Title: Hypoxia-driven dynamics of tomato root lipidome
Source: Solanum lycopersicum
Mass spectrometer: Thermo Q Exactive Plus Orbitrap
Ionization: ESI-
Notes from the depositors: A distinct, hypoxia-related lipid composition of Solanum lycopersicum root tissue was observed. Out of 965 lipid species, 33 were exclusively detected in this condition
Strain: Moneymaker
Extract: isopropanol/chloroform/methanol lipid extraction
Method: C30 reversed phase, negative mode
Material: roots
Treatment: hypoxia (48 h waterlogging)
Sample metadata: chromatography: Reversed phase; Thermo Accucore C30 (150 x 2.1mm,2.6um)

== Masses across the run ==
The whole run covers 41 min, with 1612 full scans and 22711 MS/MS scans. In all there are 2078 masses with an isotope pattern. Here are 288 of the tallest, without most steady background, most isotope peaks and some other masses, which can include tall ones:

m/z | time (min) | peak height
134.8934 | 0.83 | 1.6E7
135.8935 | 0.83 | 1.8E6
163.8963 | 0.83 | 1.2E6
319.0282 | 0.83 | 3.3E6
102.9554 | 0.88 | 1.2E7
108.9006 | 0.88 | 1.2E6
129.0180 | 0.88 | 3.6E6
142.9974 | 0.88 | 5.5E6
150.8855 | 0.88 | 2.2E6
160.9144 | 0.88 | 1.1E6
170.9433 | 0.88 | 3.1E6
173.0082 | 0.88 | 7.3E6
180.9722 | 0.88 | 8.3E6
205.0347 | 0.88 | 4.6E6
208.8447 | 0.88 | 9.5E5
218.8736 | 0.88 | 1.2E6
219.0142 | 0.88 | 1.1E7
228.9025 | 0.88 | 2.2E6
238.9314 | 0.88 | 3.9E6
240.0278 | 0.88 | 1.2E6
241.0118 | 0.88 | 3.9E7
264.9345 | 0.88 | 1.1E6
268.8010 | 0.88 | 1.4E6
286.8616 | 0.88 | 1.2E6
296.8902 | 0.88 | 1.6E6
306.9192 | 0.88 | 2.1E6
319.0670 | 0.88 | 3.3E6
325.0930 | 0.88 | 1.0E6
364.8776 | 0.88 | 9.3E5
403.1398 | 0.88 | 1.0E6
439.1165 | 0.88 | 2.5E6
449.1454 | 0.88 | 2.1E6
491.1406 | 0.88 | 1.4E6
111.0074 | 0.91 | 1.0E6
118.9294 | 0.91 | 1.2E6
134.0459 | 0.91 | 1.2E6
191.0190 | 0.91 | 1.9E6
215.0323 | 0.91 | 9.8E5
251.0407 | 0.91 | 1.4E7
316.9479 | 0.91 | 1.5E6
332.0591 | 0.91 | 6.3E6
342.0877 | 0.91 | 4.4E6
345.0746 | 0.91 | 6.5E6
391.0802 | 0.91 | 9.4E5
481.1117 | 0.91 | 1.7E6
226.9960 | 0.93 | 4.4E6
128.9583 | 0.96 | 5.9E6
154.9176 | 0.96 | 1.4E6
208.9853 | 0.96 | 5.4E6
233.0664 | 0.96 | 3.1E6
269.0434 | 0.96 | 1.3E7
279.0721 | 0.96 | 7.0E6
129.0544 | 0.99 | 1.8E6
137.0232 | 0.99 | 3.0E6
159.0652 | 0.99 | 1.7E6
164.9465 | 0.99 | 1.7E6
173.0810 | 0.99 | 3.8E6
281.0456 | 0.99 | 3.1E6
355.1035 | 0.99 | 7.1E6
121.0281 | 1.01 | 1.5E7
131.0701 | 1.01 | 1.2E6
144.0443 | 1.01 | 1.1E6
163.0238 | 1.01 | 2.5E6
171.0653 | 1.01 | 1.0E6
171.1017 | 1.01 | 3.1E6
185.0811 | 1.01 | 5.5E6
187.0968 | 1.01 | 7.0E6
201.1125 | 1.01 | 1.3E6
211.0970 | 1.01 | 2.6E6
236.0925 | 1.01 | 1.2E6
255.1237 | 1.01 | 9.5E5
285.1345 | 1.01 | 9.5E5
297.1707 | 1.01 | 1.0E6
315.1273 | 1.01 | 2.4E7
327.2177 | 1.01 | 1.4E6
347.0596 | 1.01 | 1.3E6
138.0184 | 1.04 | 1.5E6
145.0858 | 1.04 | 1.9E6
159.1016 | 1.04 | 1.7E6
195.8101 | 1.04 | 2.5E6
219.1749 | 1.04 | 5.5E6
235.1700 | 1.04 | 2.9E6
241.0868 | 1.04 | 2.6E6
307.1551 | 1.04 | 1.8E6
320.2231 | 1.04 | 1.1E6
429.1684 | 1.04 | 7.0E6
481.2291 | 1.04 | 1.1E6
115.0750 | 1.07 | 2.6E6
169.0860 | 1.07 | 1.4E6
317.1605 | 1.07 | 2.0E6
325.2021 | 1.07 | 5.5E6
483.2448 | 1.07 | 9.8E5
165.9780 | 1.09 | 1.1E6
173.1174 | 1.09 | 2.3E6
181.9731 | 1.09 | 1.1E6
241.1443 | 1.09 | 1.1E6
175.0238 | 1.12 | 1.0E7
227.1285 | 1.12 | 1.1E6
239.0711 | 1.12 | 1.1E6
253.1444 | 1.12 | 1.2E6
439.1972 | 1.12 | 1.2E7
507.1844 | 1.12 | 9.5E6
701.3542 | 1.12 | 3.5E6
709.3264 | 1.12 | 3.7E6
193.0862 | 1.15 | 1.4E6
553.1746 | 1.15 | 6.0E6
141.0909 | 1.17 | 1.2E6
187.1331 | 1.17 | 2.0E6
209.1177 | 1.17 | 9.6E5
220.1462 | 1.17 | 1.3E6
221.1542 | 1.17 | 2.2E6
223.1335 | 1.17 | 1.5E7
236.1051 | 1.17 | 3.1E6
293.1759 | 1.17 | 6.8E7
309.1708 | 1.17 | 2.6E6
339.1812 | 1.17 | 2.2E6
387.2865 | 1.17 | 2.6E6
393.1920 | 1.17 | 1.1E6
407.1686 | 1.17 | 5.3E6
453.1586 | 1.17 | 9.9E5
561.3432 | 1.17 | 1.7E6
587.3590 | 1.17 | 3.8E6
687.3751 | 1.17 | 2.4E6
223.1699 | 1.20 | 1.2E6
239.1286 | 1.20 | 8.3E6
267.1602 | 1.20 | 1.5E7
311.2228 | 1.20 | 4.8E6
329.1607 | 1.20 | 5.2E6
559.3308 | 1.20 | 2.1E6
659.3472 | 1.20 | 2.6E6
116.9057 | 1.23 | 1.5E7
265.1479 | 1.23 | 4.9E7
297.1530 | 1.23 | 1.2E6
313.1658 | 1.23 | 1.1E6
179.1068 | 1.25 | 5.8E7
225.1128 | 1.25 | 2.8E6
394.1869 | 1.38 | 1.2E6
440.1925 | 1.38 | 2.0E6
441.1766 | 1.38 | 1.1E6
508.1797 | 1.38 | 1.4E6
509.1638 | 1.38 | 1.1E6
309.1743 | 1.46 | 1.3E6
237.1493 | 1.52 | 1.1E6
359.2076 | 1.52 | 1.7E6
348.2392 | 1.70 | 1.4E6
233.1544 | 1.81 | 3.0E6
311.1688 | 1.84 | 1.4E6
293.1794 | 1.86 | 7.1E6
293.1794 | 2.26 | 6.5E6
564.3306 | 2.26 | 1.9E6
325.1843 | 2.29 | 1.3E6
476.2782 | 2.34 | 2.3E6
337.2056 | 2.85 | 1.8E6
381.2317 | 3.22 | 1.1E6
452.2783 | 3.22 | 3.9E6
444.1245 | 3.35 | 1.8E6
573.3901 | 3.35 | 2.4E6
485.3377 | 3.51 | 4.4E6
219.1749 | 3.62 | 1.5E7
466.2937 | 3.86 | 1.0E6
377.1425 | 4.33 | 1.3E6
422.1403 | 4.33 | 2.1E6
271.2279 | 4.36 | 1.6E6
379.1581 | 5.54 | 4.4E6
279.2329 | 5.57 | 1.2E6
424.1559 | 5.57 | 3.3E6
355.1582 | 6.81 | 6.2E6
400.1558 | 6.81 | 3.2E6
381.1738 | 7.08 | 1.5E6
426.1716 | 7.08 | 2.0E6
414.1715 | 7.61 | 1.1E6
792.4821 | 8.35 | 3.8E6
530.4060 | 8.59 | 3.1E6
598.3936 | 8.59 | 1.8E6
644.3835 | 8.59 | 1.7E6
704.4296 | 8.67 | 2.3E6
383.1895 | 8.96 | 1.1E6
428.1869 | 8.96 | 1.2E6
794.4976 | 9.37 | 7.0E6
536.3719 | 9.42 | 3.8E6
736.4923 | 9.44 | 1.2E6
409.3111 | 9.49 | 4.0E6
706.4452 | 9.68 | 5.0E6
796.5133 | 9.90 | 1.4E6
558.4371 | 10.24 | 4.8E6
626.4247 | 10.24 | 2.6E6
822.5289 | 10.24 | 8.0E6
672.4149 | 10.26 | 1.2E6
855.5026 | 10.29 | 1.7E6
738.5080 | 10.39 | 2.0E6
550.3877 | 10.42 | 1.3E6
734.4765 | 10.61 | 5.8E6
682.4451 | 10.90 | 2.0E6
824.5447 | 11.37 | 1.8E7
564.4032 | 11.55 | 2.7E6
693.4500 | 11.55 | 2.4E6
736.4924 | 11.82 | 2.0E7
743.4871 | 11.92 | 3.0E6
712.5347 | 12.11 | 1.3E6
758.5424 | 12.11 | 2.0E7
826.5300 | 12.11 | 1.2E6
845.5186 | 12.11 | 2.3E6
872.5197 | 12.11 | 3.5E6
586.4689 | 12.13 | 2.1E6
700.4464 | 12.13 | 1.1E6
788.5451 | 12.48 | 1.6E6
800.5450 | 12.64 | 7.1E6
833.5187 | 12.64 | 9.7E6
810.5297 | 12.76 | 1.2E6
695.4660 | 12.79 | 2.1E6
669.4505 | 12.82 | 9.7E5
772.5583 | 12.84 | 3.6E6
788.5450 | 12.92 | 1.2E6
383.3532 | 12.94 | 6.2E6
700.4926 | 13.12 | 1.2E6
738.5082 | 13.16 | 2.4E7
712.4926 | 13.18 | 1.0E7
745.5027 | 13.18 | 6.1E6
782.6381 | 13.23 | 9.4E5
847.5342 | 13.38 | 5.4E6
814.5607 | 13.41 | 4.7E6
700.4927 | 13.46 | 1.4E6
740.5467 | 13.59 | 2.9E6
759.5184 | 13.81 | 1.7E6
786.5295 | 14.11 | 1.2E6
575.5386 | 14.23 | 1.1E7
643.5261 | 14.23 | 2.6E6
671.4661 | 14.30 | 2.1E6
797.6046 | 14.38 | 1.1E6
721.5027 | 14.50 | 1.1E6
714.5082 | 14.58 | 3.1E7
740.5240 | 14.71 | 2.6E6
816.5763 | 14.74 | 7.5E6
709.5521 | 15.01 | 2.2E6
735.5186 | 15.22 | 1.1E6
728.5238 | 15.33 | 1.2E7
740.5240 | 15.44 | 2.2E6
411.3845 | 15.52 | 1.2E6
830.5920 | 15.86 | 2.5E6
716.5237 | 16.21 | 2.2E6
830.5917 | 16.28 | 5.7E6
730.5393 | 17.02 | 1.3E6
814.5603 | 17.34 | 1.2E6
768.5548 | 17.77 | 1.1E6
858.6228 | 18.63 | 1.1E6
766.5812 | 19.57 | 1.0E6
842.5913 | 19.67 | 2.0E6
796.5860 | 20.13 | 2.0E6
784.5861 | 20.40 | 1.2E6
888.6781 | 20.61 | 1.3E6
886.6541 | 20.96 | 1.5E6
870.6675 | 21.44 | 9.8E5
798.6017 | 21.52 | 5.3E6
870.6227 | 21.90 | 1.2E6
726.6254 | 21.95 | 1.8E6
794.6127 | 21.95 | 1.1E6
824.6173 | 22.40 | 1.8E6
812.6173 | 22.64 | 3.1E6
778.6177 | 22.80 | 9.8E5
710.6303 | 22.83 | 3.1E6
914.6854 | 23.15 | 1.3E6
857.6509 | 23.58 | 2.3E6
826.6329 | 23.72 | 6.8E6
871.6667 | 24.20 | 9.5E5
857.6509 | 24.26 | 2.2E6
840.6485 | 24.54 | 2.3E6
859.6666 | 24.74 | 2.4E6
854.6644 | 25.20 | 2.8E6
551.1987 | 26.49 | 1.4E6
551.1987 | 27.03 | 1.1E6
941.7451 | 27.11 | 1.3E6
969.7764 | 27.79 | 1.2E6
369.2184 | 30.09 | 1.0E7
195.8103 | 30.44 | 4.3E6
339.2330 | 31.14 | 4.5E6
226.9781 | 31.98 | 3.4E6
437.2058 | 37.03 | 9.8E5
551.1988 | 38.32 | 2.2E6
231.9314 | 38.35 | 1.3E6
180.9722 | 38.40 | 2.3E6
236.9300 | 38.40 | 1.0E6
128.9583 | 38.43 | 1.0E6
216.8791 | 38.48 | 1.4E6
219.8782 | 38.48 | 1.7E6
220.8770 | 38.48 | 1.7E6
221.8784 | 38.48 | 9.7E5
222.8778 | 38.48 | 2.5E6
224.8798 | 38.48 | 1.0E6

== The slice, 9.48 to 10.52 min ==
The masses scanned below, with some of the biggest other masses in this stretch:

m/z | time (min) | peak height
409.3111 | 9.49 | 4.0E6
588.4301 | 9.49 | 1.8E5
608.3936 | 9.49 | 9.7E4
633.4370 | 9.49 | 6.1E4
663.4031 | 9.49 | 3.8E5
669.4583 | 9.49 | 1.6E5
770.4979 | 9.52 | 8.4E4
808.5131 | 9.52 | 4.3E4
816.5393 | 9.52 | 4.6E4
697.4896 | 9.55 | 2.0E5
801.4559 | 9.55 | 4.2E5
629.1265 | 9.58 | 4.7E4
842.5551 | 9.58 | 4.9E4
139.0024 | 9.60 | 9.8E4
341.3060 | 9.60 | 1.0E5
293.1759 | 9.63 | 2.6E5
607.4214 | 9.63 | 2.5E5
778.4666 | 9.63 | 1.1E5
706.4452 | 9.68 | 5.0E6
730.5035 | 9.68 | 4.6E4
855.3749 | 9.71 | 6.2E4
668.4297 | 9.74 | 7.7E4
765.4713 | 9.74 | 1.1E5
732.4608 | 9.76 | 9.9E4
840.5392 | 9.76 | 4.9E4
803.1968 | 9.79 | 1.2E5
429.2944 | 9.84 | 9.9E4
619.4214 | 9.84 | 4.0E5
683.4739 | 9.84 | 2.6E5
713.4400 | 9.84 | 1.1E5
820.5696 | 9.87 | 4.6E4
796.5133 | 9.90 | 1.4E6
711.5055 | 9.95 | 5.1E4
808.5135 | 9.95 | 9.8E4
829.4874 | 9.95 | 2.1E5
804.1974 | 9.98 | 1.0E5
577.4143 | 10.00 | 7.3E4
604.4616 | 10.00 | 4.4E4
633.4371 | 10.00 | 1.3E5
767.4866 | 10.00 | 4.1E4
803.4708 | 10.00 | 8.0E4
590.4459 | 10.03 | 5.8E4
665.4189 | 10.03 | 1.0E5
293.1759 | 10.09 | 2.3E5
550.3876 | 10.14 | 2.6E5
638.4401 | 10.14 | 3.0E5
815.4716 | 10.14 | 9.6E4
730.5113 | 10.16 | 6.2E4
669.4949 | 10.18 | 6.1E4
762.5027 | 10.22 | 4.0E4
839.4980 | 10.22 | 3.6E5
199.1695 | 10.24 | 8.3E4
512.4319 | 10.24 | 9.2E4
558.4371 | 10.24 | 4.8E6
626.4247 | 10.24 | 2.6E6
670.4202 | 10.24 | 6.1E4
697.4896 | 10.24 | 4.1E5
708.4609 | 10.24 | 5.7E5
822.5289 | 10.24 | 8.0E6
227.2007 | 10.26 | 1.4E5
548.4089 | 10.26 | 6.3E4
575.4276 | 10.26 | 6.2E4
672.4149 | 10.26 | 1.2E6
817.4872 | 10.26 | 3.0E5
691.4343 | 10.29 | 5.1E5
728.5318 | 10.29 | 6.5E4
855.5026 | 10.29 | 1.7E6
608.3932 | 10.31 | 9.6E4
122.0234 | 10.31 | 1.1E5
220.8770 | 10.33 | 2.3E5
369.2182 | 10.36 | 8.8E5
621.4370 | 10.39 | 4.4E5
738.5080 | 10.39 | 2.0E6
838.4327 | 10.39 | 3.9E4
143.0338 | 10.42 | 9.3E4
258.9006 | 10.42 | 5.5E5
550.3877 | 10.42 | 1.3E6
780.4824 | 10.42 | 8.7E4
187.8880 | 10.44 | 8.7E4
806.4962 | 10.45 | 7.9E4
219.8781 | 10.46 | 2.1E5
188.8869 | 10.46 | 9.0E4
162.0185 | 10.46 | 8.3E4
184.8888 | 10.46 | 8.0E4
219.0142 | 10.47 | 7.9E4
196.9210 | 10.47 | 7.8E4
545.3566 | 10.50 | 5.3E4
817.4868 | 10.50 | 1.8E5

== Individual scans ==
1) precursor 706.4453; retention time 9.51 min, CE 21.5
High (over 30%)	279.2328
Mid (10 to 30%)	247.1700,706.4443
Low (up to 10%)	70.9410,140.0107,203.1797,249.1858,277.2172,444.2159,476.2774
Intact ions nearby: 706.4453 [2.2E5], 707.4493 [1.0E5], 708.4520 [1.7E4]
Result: PE 16:4_18:2, C39H66NO8P, [M-H]-; phosphatidylethanolamine by its class-specific fragments. Double-bond positions are not determined.
Assigned peaks: m/z 247.1700 C16H23O2- | m/z 277.2172 C18H29O2- | m/z 279.2328 C18H31O2- | m/z 444.2159 C21H35NO7P- | m/z 706.4443 C39H65NO8P- (precursor)

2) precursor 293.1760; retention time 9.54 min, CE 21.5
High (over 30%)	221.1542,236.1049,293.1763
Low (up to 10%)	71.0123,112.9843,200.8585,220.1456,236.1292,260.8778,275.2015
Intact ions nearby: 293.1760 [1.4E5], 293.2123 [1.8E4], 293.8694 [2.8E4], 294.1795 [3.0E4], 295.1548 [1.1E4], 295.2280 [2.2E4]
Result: C17H25O4-; most likely C17H26O4 as [M-H]-. No structure assigned. (p = 0.99).
Assigned peaks: m/z 221.1542 C14H21O2- (loss of C3H4O2) | m/z 236.1049 C13H16O4-• | m/z 293.1763 C17H25O4- (precursor)
Candidates for C17H26O4 [M-H]-, with the chance of each: CC(C)(C)C1=CC(O)(CCC(=O)O)C=C(C(C)(C)C)C1=O 0.37 | CCOC(=O)C1=CC(O)(C(C)(C)C)C(=O)C(C(C)(C)C)=C1 0.04 | (3,5-ditert-butyl-4-hydroxyphenyl) 3-hydroxypropanoate, CC(C)(C)c1cc(OC(=O)CCO)cc(C(C)(C)C)c1O 0.04 | something else 0.55

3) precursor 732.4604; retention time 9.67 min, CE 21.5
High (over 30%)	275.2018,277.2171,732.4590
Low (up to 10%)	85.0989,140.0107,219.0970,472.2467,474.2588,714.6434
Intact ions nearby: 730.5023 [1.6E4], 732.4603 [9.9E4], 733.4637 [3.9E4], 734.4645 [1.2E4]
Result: The fragments point to phosphatidylethanolamine: PE 18:3_18:4, C41H68NO8P, [M-H]-. Chain lengths come from the fragments; sn-positions and double-bond positions are open.
Assigned peaks: m/z 140.0107 C2H7NO4P- | m/z 275.2018 C18H27O2- | m/z 277.2171 C18H29O2- | m/z 472.2467 C23H39NO7P- | m/z 732.4590 C41H67NO8P- (precursor)

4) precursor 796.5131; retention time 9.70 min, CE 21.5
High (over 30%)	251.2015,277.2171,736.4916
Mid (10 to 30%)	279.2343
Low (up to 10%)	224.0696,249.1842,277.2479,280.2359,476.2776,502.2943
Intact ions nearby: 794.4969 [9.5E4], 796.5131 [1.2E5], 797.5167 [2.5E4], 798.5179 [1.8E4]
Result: Fragments are those of a phosphatidylcholine. Mass fits PC 16:2_18:3, C42H74NO8P, as [M+HCOO]-. Double-bond positions are not determined.
Assigned peaks: m/z 251.2015 C16H27O2- | m/z 277.2171 C18H29O2- | m/z 476.2776 C23H43NO7P- | m/z 736.4916 C41H71NO8P- (loss of C2H4O2)

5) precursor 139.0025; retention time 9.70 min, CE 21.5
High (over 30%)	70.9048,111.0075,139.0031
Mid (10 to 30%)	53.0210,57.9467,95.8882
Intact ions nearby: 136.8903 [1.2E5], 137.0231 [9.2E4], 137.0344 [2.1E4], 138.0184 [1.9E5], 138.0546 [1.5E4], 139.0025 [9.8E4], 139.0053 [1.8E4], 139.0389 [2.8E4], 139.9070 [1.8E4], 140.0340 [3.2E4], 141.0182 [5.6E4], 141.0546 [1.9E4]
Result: Likely inorganic or metal-containing ion. (p = 0.65)

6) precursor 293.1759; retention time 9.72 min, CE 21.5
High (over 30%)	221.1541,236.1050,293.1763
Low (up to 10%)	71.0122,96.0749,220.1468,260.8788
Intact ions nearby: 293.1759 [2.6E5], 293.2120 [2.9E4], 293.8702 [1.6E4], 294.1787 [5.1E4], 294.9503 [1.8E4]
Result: C17H25O4-; most likely C17H26O4 as [M-H]-. No structure assigned. (p = 0.99).
Assigned peaks: m/z 221.1541 C14H21O2- (loss of C3H4O2) | m/z 236.1050 C13H16O4-• | m/z 293.1763 C17H25O4- (precursor)
Candidates for C17H26O4 [M-H]-, with the chance of each: CC(C)(C)C1=CC(O)(CCC(=O)O)C=C(C(C)(C)C)C1=O 0.37 | CCOC(=O)C1=CC(O)(C(C)(C)C)C(=O)C(C(C)(C)C)=C1 0.04 | (3,5-ditert-butyl-4-hydroxyphenyl) 3-hydroxypropanoate, CC(C)(C)c1cc(OC(=O)CCO)cc(C(C)(C)C)c1O 0.04 | something else 0.55

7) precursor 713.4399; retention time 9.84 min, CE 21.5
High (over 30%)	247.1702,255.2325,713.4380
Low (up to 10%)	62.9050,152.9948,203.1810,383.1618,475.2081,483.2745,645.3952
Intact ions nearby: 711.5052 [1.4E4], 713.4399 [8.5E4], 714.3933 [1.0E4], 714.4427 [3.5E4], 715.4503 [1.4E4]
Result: Fragments are those of a phosphatidylglycerol (or its isomer BMP). Mass fits PG 16:0_16:4, C38H67O10P, as [M-H]-.
Assigned peaks: m/z 152.9948 C3H6O5P- | m/z 203.1810 C15H23- | m/z 247.1702 C16H23O2- | m/z 255.2325 C16H31O2- | m/z 383.1618 C19H28O6P- | m/z 713.4380 C38H66O10P- (precursor)

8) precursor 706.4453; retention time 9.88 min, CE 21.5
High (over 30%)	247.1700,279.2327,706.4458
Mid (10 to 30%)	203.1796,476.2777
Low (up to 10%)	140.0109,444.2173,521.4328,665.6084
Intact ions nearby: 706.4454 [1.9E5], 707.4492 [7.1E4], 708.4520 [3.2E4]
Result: Lipid: PE 16:4_18:2 (C39H66NO8P, [M-H]-).
Assigned peaks: m/z 140.0109 C2H7NO4P- | m/z 203.1796 C15H23- | m/z 247.1700 C16H23O2- | m/z 279.2327 C18H31O2- | m/z 476.2777 C23H43NO7P- | m/z 706.4458 C39H65NO8P- (precursor)

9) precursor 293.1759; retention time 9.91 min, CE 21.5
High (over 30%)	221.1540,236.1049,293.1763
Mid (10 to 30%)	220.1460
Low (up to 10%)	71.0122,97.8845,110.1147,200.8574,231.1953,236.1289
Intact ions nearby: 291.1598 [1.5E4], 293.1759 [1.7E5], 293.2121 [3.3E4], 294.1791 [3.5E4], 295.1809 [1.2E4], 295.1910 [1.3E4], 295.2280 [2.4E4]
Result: C17H25O4-; most likely C17H26O4 as [M-H]-. No structure assigned. (p = 0.99).
Assigned peaks: m/z 220.1460 C14H20O2-• | m/z 221.1540 C14H21O2- (loss of C3H4O2) | m/z 236.1049 C13H16O4-• | m/z 293.1763 C17H25O4- (precursor)
Candidates for C17H26O4 [M-H]-, with the chance of each: CC(C)(C)C1=CC(O)(CCC(=O)O)C=C(C(C)(C)C)C1=O 0.37 | CCOC(=O)C1=CC(O)(C(C)(C)C)C(=O)C(C(C)(C)C)=C1 0.04 | (3,5-ditert-butyl-4-hydroxyphenyl) 3-hydroxypropanoate, CC(C)(C)c1cc(OC(=O)CCO)cc(C(C)(C)C)c1O 0.04 | something else 0.55

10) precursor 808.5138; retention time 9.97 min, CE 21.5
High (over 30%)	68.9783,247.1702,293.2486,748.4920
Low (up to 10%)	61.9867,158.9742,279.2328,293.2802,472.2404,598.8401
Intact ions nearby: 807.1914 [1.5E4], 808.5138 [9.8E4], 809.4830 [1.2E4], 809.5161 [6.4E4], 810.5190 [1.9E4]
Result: PC 16:4_19:2, C43H74NO8P, [M+HCOO]-; phosphatidylcholine by its class-specific fragments.
Assigned peaks: m/z 247.1702 C16H23O2- | m/z 279.2328 C18H31O2- | m/z 293.2486 C19H33O2- | m/z 748.4920 C42H71NO8P- (loss of C2H4O2)

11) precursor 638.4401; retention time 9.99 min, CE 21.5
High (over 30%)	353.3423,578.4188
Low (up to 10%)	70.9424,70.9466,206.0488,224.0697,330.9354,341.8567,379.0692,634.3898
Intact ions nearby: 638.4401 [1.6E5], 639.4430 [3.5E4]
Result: Level 3: LPC 23:0 | C31H64NO7P | [M+HCOO]-. The spectrum gives chain length, not branching or attachment site.
Assigned peaks: m/z 353.3423 C23H45O2- | m/z 578.4188 C30H61NO7P- (loss of C2H4O2)

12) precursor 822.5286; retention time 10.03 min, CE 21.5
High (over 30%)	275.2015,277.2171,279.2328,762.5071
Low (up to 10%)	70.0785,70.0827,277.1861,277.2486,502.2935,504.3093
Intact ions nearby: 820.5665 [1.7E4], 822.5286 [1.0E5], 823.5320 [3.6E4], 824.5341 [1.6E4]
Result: [M+HCOO]- of PC 36:6, C44H76NO8P (rule-based lipid annotation). Sum composition; the individual chains are not resolved.
Assigned peaks: m/z 275.2015 C18H27O2- | m/z 277.2171 C18H29O2- | m/z 279.2328 C18H31O2- | m/z 502.2935 C25H45NO7P- | m/z 504.3093 C25H47NO7P- | m/z 762.5071 C43H73NO8P- (loss of C2H4O2)

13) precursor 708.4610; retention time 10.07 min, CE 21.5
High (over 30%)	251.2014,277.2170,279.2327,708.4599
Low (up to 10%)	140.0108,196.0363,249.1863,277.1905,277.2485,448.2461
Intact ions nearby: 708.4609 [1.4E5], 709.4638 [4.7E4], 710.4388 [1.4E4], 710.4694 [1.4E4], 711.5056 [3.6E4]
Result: PE 16:2_18:3, C39H68NO8P, [M-H]-; phosphatidylethanolamine by its class-specific fragments. Chain lengths come from the fragments; sn-positions and double-bond positions are open.
Assigned peaks: m/z 249.1863 C16H25O2- | m/z 251.2014 C16H27O2- | m/z 277.2170 C18H29O2- | m/z 279.2327 C18H31O2- | m/z 448.2461 C21H39NO7P- | m/z 708.4599 C39H67NO8P- (precursor)

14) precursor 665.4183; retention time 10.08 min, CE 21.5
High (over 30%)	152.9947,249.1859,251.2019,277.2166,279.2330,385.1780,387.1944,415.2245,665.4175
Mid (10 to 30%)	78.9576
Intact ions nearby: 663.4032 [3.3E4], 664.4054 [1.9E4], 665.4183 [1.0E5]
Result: PA 34:5, C37H63O8P, [M-H]-; phosphatidic acid by its class-specific fragments.
Assigned peaks: m/z 249.1859 C16H25O2- | m/z 251.2019 C16H27O2- | m/z 277.2166 C18H29O2- | m/z 279.2330 C18H31O2- | m/z 385.1780 C19H30O6P- | m/z 387.1944 C19H32O6P- | m/z 415.2245 C21H36O6P- | m/z 665.4175 C37H62O8P- (precursor)

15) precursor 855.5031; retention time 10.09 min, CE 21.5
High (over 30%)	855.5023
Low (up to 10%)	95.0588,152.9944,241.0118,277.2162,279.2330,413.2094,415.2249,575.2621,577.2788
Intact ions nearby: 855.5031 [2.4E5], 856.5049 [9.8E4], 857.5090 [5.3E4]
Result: Lipid: PI 18:2_18:3 (C45H77O13P, [M-H]-).
Assigned peaks: m/z 241.0118 C6H10O8P- | m/z 277.2162 C18H29O2- | m/z 279.2330 C18H31O2- | m/z 413.2094 C21H34O6P- | m/z 415.2249 C21H36O6P- | m/z 575.2621 C27H44O11P- | m/z 577.2788 C27H46O11P- | m/z 855.5023 C45H76O13P- (precursor)

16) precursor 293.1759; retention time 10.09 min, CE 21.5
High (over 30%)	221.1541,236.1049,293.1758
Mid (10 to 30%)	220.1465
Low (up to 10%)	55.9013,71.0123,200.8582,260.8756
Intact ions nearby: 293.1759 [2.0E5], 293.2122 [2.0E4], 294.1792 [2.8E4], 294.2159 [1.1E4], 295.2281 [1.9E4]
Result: Ion formula C17H25O4-; adduct and structure open. (p = 1.00).
Assigned peaks: m/z 220.1465 C14H20O2-• | m/z 221.1541 C14H21O2- (loss of C3H4O2) | m/z 236.1049 C13H16O4-• | m/z 293.1758 C17H25O4- (precursor)

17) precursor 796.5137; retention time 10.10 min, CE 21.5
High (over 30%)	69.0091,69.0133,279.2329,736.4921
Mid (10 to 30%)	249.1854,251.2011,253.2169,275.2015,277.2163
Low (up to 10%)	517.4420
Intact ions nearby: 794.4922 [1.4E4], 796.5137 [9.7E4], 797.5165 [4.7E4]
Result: Fragments are those of a phosphatidylcholine. Mass fits PC 34:5, C42H74NO8P, as [M+HCOO]-.
Assigned peaks: m/z 249.1854 C16H25O2- | m/z 251.2011 C16H27O2- | m/z 253.2169 C16H29O2- | m/z 275.2015 C18H27O2- | m/z 277.2163 C18H29O2- | m/z 279.2329 C18H31O2- | m/z 517.4420 C37H57O- | m/z 736.4921 C41H71NO8P- (loss of C2H4O2)

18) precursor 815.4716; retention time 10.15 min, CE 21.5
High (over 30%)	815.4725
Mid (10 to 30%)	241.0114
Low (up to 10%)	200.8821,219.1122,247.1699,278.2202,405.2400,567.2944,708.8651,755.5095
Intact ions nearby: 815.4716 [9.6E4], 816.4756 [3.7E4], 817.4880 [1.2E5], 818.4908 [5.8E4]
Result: Lipid: PI 33:4 (C42H73O13P, [M-H]-). Sum composition; the individual chains are not resolved.
Assigned peaks: m/z 241.0114 C6H10O8P- | m/z 247.1699 C16H23O2- | m/z 405.2400 C20H38O6P- | m/z 567.2944 C26H48O11P- | m/z 815.4725 C42H72O13P- (precursor)

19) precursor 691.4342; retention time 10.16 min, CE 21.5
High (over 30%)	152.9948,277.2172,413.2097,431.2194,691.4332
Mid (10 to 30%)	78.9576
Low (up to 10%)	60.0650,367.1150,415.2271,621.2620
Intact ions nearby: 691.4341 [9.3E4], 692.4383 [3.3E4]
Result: Fragments are those of a phosphatidic acid. Mass fits PA 18:3_18:3, C39H65O8P, as [M-H]-. Double-bond positions are not determined.
Assigned peaks: m/z 152.9948 C3H6O5P- | m/z 277.2172 C18H29O2- | m/z 413.2097 C21H34O6P- | m/z 431.2194 C21H36O7P- | m/z 691.4332 C39H64O8P- (precursor)

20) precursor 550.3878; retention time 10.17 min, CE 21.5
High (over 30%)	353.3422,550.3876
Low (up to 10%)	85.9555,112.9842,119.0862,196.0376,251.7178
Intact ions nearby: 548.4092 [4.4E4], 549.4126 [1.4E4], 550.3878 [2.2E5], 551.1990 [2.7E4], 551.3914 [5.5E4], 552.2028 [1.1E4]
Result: LPE 23:0, C28H58NO7P, [M-H]-; lysophosphatidylethanolamine by its class-specific fragments.
Assigned peaks: m/z 196.0376 C5H11NO5P- | m/z 353.3422 C23H45O2- | m/z 550.3876 C28H57NO7P- (precursor)

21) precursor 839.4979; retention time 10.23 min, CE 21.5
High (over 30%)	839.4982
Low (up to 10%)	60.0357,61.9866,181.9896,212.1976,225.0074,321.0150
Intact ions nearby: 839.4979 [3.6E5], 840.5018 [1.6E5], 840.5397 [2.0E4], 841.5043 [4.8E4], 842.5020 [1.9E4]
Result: SQDG 36:5, C45H76O12S, [M-H]-; sulfoquinovosyldiacylglycerol by its class-specific fragments.
Assigned peaks: m/z 225.0074 C6H9O7S- | m/z 839.4982 C45H75O12S- (precursor)

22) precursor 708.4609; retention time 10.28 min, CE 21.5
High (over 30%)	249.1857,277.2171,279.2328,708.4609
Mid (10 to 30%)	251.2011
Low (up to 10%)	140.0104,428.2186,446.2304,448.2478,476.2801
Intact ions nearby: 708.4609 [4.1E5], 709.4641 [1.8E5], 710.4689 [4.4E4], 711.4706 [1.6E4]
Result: Level 3: PE 34:5 | C39H68NO8P | [M-H]-. Only the total of carbons and double bonds is known.
Assigned peaks: m/z 249.1857 C16H25O2- | m/z 251.2011 C16H27O2- | m/z 277.2171 C18H29O2- | m/z 279.2328 C18H31O2- | m/z 446.2304 C21H37NO7P- | m/z 708.4609 C39H67NO8P- (precursor)

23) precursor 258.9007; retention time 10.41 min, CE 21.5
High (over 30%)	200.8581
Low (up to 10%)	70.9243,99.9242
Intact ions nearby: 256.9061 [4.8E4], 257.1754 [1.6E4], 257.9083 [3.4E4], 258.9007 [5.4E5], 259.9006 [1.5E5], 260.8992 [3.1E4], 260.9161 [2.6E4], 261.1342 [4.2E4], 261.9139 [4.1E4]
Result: Likely inorganic or metal-containing ion. This scan alone may not settle the call. (p = 0.78)

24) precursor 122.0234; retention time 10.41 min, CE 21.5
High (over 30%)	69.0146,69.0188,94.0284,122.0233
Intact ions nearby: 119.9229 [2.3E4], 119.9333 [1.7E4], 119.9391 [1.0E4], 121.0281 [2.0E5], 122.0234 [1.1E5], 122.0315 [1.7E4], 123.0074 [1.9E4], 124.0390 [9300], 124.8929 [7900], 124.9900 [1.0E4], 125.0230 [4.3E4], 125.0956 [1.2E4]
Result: Likely inorganic or metal-containing ion. This scan alone may not settle the call. (p = 0.78)

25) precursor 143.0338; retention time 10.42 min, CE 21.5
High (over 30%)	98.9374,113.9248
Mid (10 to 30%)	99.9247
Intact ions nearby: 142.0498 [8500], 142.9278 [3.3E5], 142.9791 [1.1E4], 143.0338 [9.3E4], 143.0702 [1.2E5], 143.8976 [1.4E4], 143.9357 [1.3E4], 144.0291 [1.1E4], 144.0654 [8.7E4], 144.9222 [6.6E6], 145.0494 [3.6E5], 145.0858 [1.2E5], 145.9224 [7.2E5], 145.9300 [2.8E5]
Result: Likely inorganic or metal-containing ion. (p = 0.80) The spectrum may be mixed.

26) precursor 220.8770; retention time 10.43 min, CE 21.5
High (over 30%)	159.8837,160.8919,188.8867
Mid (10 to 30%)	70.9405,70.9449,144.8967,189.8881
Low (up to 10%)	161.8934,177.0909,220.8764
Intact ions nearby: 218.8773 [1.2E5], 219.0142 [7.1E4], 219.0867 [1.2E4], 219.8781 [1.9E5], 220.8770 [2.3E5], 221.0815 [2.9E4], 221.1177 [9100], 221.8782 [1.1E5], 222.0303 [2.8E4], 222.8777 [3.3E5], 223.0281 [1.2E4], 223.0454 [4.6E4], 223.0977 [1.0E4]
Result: Likely inorganic or metal-containing ion. (p = 0.80)

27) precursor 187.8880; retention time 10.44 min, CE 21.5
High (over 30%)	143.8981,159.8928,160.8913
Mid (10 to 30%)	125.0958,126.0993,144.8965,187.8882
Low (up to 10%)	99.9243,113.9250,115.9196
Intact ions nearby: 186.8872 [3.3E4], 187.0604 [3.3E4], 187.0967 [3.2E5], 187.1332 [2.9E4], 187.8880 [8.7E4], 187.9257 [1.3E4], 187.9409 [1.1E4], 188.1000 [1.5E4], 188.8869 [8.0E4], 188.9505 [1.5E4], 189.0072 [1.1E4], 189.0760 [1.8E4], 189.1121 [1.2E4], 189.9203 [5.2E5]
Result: Likely inorganic or metal-containing ion. (p = 0.80)

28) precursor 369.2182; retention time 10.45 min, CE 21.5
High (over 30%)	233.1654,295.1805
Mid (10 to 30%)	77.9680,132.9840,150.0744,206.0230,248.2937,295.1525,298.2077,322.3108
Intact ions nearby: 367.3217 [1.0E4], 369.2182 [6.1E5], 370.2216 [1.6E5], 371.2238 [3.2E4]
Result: Tentative composition C22H29N2O3-. This scan alone may not settle the call. (p = 0.69).
Assigned peaks: m/z 233.1654 C14H21N2O- | m/z 295.1805 C19H23N2O- (loss of C3H6O2)

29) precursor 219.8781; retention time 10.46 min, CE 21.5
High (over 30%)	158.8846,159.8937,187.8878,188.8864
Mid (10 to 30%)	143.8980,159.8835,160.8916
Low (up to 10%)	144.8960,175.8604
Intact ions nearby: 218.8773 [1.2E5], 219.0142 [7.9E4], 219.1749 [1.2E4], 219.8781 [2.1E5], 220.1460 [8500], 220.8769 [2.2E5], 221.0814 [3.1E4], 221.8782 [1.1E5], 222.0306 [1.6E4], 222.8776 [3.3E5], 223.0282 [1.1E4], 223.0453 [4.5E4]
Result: Likely inorganic or metal-containing ion. (p = 0.80)

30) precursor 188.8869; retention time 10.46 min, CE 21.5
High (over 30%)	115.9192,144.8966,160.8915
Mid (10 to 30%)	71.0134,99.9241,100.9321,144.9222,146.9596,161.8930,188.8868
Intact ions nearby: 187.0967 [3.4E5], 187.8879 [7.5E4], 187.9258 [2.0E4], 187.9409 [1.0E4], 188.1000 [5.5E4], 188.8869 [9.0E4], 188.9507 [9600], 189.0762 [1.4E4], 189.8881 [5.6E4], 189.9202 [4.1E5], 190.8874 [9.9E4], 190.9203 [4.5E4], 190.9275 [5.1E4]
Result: Likely inorganic or metal-containing ion. (p = 0.80)

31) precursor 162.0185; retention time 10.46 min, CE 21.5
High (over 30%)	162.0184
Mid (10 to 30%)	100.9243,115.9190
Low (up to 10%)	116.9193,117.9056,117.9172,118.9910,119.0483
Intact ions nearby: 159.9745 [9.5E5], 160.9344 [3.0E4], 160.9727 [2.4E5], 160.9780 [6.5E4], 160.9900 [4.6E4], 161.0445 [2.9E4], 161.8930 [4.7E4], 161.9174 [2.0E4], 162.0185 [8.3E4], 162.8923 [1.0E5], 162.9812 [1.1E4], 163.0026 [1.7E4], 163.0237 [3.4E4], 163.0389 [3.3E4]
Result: Likely inorganic or metal-containing ion. (p = 0.80)

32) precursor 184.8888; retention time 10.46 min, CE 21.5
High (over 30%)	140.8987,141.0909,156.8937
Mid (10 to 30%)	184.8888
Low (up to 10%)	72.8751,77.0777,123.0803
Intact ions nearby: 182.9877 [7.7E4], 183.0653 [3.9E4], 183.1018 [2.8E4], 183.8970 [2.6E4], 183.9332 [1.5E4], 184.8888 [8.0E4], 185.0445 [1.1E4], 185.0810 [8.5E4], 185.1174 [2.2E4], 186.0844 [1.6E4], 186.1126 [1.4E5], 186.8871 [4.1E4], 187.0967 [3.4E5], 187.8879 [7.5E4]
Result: Precursor loses CO to 156.8937, CO2 to 140.8987. The spectrum may be mixed.

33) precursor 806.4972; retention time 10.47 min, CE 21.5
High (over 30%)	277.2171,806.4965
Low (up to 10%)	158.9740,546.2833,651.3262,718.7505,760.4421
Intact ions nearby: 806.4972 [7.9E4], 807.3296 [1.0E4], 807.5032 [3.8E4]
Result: Tentative composition C44H73NO10P-. (p = 0.63).
Assigned peaks: m/z 277.2171 C18H29O2- | m/z 546.2833 C26H45NO9P- | m/z 806.4965 C44H73NO10P- (precursor)

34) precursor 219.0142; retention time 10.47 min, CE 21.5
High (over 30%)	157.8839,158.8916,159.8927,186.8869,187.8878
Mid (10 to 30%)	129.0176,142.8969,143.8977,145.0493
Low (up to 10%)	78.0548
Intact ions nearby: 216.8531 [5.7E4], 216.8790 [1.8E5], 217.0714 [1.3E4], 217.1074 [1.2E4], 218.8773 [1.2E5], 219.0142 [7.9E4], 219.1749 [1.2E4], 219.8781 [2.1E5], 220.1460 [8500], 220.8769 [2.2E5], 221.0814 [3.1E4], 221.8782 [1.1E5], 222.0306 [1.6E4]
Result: Likely inorganic or metal-containing ion. (p = 0.80) The spectrum may be mixed.

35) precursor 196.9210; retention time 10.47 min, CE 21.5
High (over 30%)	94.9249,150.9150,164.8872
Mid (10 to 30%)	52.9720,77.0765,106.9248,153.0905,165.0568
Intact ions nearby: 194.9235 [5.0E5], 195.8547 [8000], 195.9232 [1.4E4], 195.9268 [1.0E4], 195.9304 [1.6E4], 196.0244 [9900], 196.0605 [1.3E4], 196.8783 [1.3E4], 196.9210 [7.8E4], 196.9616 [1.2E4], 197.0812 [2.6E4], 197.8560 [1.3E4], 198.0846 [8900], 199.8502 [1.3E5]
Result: Likely inorganic or metal-containing ion. (p = 0.80)

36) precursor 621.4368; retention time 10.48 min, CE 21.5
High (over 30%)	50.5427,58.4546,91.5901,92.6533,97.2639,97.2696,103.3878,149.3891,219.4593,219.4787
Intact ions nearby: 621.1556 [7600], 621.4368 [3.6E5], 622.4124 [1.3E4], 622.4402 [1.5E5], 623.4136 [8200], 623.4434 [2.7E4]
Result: Tentative composition C36H61O8-. Some main peaks are unassigned, so the spectrum may be mixed.

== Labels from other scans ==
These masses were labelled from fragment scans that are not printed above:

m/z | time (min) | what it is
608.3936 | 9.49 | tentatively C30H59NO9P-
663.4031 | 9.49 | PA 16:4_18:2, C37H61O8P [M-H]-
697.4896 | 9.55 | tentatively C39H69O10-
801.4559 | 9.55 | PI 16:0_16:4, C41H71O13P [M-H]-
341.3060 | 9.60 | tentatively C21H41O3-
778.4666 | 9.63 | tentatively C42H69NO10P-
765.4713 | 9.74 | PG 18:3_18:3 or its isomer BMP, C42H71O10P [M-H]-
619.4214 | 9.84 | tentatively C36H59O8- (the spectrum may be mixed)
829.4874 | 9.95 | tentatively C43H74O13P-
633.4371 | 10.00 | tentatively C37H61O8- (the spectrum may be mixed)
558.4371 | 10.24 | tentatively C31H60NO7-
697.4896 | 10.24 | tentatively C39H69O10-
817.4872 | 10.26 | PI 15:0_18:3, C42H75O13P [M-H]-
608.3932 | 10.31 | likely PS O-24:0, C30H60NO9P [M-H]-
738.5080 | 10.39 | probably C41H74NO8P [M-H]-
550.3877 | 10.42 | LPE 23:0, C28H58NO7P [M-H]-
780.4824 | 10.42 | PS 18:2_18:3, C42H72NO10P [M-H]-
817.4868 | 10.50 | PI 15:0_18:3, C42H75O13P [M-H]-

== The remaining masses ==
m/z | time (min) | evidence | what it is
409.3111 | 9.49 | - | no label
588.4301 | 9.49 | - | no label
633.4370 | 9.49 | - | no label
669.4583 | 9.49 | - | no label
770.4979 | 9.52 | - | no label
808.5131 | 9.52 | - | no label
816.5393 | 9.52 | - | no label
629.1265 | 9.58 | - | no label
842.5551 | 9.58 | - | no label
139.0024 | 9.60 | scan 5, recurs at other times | probably an inorganic or metal-containing ion (perhaps background, or a peak's tail)
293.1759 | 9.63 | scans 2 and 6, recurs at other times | probably C17H26O4 [M-H]- (perhaps background, or a peak's tail)
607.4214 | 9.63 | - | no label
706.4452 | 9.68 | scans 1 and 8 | PE 16:4_18:2, C39H66NO8P [M-H]-
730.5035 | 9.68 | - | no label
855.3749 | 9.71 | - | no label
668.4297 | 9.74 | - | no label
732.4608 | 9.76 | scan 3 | PE 18:3_18:4, C41H68NO8P [M-H]-
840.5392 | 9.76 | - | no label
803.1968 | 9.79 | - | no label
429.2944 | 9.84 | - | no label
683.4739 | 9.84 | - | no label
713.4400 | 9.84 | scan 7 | PG 16:0_16:4 or its isomer BMP, C38H67O10P [M-H]-
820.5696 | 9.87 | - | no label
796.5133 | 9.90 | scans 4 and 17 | PC 16:2_18:3, C42H74NO8P [M+HCOO]-
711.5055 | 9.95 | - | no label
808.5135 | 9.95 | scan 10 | PC 16:4_19:2, C43H74NO8P [M+HCOO]-
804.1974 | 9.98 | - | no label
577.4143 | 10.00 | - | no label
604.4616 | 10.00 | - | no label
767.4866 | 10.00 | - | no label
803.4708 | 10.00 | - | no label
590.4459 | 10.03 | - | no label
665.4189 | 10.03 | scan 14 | PA 34:5, C37H63O8P [M-H]-
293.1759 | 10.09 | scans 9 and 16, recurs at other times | probably C17H26O4 [M-H]- (perhaps background, or a peak's tail)
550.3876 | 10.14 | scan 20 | LPE 23:0, C28H58NO7P [M-H]-
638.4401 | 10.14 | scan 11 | LPC 23:0, C31H64NO7P [M+HCOO]-
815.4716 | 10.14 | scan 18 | PI 33:4, C42H73O13P [M-H]-
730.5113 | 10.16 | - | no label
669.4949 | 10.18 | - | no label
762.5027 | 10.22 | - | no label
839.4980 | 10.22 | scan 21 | SQDG 36:5, C45H76O12S [M-H]-
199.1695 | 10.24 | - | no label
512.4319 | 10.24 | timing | probably [M-H]- of the molecule that gives 558.4371 (tentatively C30H59NO5)
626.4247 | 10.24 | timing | probably [M+HCOO+HCOONa]- of the molecule that gives 558.4371 (tentatively C30H59NO5)
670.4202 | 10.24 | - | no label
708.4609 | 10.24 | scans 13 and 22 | PE 16:2_18:3, C39H68NO8P [M-H]-
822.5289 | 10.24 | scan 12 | PC 36:6, C44H76NO8P [M+HCOO]-
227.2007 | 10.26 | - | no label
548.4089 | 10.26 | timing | probably [M+Cl]- of the molecule that gives 558.4371 (tentatively C30H59NO5)
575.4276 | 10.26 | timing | probably [M+NO3]- of the molecule that gives 558.4371 (tentatively C30H59NO5)
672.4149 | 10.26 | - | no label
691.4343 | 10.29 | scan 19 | PA 18:3_18:3, C39H65O8P [M-H]-
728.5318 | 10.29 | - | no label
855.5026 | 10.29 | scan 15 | PI 18:2_18:3, C45H77O13P [M-H]-
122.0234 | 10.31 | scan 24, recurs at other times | probably an inorganic or metal-containing ion (perhaps background, or a peak's tail)
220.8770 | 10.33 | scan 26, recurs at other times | probably an inorganic or metal-containing ion (perhaps background, or a peak's tail)
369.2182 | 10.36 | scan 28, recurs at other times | tentatively C22H29N2O3- (perhaps background, or a peak's tail)
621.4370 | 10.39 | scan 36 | tentatively C36H61O8- (the spectrum may be mixed)
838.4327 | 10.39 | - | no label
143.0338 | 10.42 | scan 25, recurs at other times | probably an inorganic or metal-containing ion (perhaps background, or a peak's tail)
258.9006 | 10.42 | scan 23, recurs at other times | probably an inorganic or metal-containing ion (perhaps background, or a peak's tail)
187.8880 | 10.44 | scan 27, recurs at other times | probably an inorganic or metal-containing ion (perhaps background, or a peak's tail)
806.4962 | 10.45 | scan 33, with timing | tentatively C44H73NO10P-, though it may just be [M-H+HCOONa]- of the molecule that gives 738.5080 (C41H74NO8P)
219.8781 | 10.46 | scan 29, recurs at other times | probably an inorganic or metal-containing ion (perhaps background, or a peak's tail)
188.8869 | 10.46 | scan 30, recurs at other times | probably an inorganic or metal-containing ion (perhaps background, or a peak's tail)
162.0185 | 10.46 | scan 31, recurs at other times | probably an inorganic or metal-containing ion (perhaps background, or a peak's tail)
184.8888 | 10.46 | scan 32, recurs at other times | no label (perhaps background, or a peak's tail)
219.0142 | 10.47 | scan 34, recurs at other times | probably an inorganic or metal-containing ion (perhaps background, or a peak's tail)
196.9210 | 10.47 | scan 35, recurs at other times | probably an inorganic or metal-containing ion (perhaps background, or a peak's tail)
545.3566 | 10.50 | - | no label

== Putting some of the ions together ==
- At 10.24 min, 5 masses probably come from one molecule, C30H59NO5: 558.4371 [M+HCOO]-, 512.4319 [M-H]-, 548.4089 [M+Cl]-, 575.4276 [M+NO3]- and 626.4247 [M+HCOO+HCOONa]-.